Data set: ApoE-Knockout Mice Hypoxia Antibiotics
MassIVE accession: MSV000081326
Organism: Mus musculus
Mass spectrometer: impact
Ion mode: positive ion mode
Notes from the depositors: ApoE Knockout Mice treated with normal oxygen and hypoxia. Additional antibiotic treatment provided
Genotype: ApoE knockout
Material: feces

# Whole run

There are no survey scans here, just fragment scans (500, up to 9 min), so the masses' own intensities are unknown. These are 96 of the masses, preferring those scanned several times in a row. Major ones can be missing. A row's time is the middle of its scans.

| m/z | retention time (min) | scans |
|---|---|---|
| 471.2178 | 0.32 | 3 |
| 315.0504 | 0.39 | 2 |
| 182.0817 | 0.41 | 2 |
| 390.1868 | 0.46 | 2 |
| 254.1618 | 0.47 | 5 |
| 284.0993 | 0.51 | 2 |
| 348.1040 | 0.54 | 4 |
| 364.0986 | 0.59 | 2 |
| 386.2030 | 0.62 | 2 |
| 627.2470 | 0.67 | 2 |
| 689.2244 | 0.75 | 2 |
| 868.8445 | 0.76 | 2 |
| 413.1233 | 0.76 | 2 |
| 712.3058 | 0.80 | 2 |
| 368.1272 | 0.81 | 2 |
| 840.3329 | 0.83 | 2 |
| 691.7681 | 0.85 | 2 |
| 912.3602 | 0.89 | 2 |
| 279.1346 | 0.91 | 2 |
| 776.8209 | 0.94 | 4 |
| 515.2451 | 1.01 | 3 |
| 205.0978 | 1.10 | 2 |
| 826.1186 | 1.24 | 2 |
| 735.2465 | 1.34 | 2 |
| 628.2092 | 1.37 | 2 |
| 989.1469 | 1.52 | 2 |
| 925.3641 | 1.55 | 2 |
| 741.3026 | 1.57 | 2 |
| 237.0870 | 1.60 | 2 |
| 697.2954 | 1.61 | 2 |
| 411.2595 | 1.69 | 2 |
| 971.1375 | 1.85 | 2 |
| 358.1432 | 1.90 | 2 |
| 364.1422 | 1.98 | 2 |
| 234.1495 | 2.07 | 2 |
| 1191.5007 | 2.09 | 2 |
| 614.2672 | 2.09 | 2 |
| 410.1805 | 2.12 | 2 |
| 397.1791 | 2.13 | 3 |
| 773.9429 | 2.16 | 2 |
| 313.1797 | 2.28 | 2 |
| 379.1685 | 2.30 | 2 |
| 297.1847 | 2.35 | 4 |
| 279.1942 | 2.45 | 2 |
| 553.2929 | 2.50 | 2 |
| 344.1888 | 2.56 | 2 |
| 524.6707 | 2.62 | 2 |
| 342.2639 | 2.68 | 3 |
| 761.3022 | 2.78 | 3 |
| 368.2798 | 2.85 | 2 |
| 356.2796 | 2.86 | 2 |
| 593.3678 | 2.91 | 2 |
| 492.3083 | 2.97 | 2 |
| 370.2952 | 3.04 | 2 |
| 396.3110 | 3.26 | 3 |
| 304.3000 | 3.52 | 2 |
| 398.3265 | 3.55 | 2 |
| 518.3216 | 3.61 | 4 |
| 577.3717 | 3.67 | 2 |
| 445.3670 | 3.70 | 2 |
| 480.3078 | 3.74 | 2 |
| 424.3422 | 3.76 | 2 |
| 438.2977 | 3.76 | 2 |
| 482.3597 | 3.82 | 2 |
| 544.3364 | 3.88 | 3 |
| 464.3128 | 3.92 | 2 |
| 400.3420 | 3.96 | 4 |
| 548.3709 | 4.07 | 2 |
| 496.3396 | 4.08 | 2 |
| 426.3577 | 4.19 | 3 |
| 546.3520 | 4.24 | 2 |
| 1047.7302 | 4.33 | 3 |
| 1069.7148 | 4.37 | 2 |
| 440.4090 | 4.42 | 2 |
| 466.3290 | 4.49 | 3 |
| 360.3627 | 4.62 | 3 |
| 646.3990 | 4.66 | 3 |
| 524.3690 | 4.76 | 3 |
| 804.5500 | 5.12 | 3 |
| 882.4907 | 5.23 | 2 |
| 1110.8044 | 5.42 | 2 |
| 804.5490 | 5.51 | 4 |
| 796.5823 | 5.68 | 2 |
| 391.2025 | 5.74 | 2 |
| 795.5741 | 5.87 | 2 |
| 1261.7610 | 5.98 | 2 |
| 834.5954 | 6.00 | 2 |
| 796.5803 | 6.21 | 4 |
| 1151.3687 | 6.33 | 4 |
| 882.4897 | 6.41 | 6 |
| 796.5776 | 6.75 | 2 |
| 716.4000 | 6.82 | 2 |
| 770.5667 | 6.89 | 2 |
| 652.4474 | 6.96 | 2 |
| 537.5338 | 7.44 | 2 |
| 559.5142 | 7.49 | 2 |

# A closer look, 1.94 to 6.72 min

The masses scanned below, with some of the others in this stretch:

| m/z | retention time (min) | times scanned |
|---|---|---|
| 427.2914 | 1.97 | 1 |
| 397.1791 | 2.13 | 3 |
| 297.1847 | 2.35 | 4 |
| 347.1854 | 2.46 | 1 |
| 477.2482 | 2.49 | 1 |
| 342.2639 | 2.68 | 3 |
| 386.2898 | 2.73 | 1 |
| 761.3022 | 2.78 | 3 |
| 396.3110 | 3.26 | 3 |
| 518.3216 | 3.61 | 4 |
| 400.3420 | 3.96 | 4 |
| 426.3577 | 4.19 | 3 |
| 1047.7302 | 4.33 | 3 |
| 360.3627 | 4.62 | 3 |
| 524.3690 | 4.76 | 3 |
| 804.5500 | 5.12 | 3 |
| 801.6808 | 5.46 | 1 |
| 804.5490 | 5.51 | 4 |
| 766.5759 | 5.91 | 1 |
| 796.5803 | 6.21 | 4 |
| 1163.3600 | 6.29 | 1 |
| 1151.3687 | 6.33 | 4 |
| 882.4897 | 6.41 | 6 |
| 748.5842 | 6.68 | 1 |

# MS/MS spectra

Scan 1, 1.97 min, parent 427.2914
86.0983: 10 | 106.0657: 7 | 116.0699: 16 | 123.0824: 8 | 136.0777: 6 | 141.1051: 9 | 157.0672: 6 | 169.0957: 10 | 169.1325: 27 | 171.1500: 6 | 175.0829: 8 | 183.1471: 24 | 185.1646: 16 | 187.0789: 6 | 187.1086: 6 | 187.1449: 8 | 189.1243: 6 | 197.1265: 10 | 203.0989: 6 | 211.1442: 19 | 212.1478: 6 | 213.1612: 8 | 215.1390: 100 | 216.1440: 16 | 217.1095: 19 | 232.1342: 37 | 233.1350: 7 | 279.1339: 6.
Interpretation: Ion C21H39N4O5+, likely [M+H]+ of C21H38N4O5; structure open. Confidence 0.93.
Structure candidates for C21H38N4O5 [M+H]+, most likely first:
0.05 CC(C)CC(NC(=O)C(N)C(C)C)C(=O)N1CCCC1C(=O)NC(C(=O)O)C(C)C
0.04 CCC(C)C(NC(=O)C(N)C(C)C)C(=O)N1CCCC1C(=O)NC(C(=O)O)C(C)C (in silico)
0.04 CC(C)CC(N)C(=O)NC(C(=O)N1CCCC1C(=O)NC(C(=O)O)C(C)C)C(C)C (in silico)
0.87 not listed
Peaks:
106.0657: C7H8N+
116.0699: C5H10NO2+
171.1500: C9H19N2O+
175.0829: C5H11N4O3+
185.1646: C10H21N2O+
187.1086: C8H15N2O3+
187.1449: C9H19N2O2+
189.1243: C8H17N2O3+
211.1442: C11H19N2O2+
213.1612: C11H21N2O2+
215.1390: C10H19N2O3+
217.1095: C11H13N4O+
232.1342: C14H18NO2+

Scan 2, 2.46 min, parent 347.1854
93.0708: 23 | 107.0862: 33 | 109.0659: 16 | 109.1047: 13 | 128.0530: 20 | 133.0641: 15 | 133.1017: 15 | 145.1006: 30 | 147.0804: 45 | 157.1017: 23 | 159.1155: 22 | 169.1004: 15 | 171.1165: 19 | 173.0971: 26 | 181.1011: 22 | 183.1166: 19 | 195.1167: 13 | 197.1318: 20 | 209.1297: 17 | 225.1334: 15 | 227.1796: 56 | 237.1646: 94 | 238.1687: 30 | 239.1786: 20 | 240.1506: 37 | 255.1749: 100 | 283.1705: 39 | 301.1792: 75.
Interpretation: Ion formula C20H27O5+; adduct and structure open. Confidence 0.99.
Peaks:
93.0708: C7H9+
107.0862: C8H11+
109.0659: C7H9O+
133.0641: C9H9O+
133.1017: C10H13+
145.1006: C11H13+
147.0804: C10H11O+
157.1017: C12H13+
169.1004: C13H13+
171.1165: C13H15+
173.0971: C12H13O+
181.1011: C14H13+
183.1166: C14H15+
195.1167: C15H15+
197.1318: C15H17+
227.1796: C17H23+
237.1646: C18H21+
239.1786: C18H23+
240.1506: C17H20O+•
255.1749: C18H23O+ (C2H4O4 lost)
283.1705: C19H23O2+ (CH2O2 + H2O lost)
301.1792: C19H25O3+ (CH2O2 lost)

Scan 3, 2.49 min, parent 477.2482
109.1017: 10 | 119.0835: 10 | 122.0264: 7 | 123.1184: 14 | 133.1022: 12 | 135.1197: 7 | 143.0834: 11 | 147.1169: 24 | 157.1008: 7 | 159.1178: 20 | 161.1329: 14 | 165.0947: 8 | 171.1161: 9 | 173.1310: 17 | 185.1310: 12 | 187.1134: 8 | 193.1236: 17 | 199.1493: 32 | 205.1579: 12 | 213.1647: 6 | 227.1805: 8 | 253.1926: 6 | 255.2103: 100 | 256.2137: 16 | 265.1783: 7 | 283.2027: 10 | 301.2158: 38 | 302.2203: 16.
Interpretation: Ion formula C26H37O8+; adduct and structure open. Confidence 0.96.
Peaks:
109.1017: C8H13+
133.1022: C10H13+
147.1169: C11H15+
157.1008: C12H13+
159.1178: C12H15+
161.1329: C12H17+
171.1161: C13H15+
193.1236: C12H17O2+
199.1493: C15H19+
205.1579: C14H21O+
213.1647: C16H21+
227.1805: C17H23+
255.2103: C19H27+
301.2158: C20H29O2+

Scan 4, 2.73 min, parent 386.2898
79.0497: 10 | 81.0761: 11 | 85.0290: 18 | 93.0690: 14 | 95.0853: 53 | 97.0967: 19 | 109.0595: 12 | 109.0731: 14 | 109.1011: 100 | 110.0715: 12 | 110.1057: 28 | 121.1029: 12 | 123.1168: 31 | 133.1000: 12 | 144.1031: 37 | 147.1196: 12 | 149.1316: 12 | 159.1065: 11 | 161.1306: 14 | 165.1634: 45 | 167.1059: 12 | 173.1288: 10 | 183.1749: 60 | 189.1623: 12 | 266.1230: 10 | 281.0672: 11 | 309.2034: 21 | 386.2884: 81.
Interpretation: Ion formula C21H40NO5+; adduct and structure open. Confidence 0.91.
Structure candidates for C21H36O5 [M+NH4]+, most likely first:
0.12 COC(=O)C(C)C1CCC(C)(CCC2=C(C)C(OC)CCC2(C)C)OO1
0.09 Carboprost, CCCCCC(C)(O)C=CC1C(O)CC(O)C1CC=CCCCC(=O)O
0.79 not listed
Peaks:
85.0290: C4H5O2+
93.0690: C7H9+
95.0853: C7H11+
109.1011: C8H13+
123.1168: C9H15+
165.1634: C12H21+
167.1059: C10H15O2+
183.1749: C12H23O+
386.2884: C21H40NO5+ precursor

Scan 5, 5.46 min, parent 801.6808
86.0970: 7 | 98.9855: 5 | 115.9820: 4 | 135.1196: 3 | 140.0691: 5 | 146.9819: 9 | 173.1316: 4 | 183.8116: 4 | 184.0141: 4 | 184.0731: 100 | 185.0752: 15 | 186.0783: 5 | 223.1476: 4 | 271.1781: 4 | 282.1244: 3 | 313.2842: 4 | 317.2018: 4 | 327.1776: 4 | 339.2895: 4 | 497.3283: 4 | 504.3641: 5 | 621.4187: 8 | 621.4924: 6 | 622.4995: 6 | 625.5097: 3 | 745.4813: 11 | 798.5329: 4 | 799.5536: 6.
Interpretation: Ion C46H94N2O6P+, likely [M+H]+ of C46H93N2O6P; structure open. Confidence 0.76. Class: Sphingolipids.
Peaks:
86.0970: C5H12N+
184.0731: C5H15NO4P+
313.2842: C18H37N2O2+

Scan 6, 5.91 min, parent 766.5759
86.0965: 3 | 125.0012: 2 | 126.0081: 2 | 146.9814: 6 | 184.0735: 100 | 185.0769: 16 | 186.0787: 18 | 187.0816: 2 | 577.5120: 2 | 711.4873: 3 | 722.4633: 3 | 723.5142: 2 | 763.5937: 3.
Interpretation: Ion formula C44H81NO7P+; adduct and structure open. Confidence 0.98. Class: Glycerophospholipids. This scan alone may not settle the call.
Peaks:
184.0735: C5H15NO4P+

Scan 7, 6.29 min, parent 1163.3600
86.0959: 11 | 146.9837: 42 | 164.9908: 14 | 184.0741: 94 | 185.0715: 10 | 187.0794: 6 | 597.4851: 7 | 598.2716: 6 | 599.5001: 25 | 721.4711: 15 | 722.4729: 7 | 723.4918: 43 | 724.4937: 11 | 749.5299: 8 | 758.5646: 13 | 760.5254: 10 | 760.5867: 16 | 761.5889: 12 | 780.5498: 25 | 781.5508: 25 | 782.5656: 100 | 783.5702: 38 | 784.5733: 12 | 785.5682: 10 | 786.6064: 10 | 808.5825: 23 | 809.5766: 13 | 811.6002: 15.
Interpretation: Fragments with one fitting formula: 86.0959 C5H12N+.

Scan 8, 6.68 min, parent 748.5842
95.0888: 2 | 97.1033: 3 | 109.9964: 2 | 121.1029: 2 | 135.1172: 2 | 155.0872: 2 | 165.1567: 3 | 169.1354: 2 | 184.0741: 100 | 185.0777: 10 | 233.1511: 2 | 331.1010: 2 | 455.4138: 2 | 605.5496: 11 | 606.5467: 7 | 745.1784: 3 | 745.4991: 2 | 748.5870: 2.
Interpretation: phosphatidylcholine; PC 33:0; C41H82NO8P; [M+H]+.
Peaks:
184.0741: C5H15NO4P+
605.5496: C39H73O4+
606.5467: C38H72NO4+
748.5870: C41H83NO8P+ precursor

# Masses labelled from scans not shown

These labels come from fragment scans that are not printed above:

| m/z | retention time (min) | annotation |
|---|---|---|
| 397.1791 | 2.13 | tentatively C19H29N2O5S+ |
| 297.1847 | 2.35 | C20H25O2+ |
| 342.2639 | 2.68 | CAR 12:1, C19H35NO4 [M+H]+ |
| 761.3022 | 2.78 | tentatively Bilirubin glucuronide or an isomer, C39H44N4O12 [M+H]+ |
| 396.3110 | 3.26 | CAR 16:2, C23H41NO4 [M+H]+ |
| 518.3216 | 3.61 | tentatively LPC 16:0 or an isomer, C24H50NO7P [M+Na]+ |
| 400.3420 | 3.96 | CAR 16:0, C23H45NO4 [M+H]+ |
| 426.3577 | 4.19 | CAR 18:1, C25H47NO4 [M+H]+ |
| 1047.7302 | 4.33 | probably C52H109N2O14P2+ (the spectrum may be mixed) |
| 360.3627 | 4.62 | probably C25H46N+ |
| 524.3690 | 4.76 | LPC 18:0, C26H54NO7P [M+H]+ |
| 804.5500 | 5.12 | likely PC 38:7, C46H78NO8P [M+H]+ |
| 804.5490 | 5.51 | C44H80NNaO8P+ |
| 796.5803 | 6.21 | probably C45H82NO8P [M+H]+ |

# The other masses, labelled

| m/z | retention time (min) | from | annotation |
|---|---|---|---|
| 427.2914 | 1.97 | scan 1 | probably C21H38N4O5 [M+H]+ |
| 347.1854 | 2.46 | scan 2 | C20H27O5+ |
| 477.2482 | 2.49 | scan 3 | C26H37O8+ |
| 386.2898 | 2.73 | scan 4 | C21H40NO5+ |
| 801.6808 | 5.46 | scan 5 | probably C46H93N2O6P [M+H]+ |
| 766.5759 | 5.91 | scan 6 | probably C44H81NO7P+ |
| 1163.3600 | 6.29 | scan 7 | unassigned |
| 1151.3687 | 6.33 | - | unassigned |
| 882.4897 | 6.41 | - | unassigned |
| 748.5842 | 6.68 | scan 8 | PC 33:0, C41H82NO8P [M+H]+ |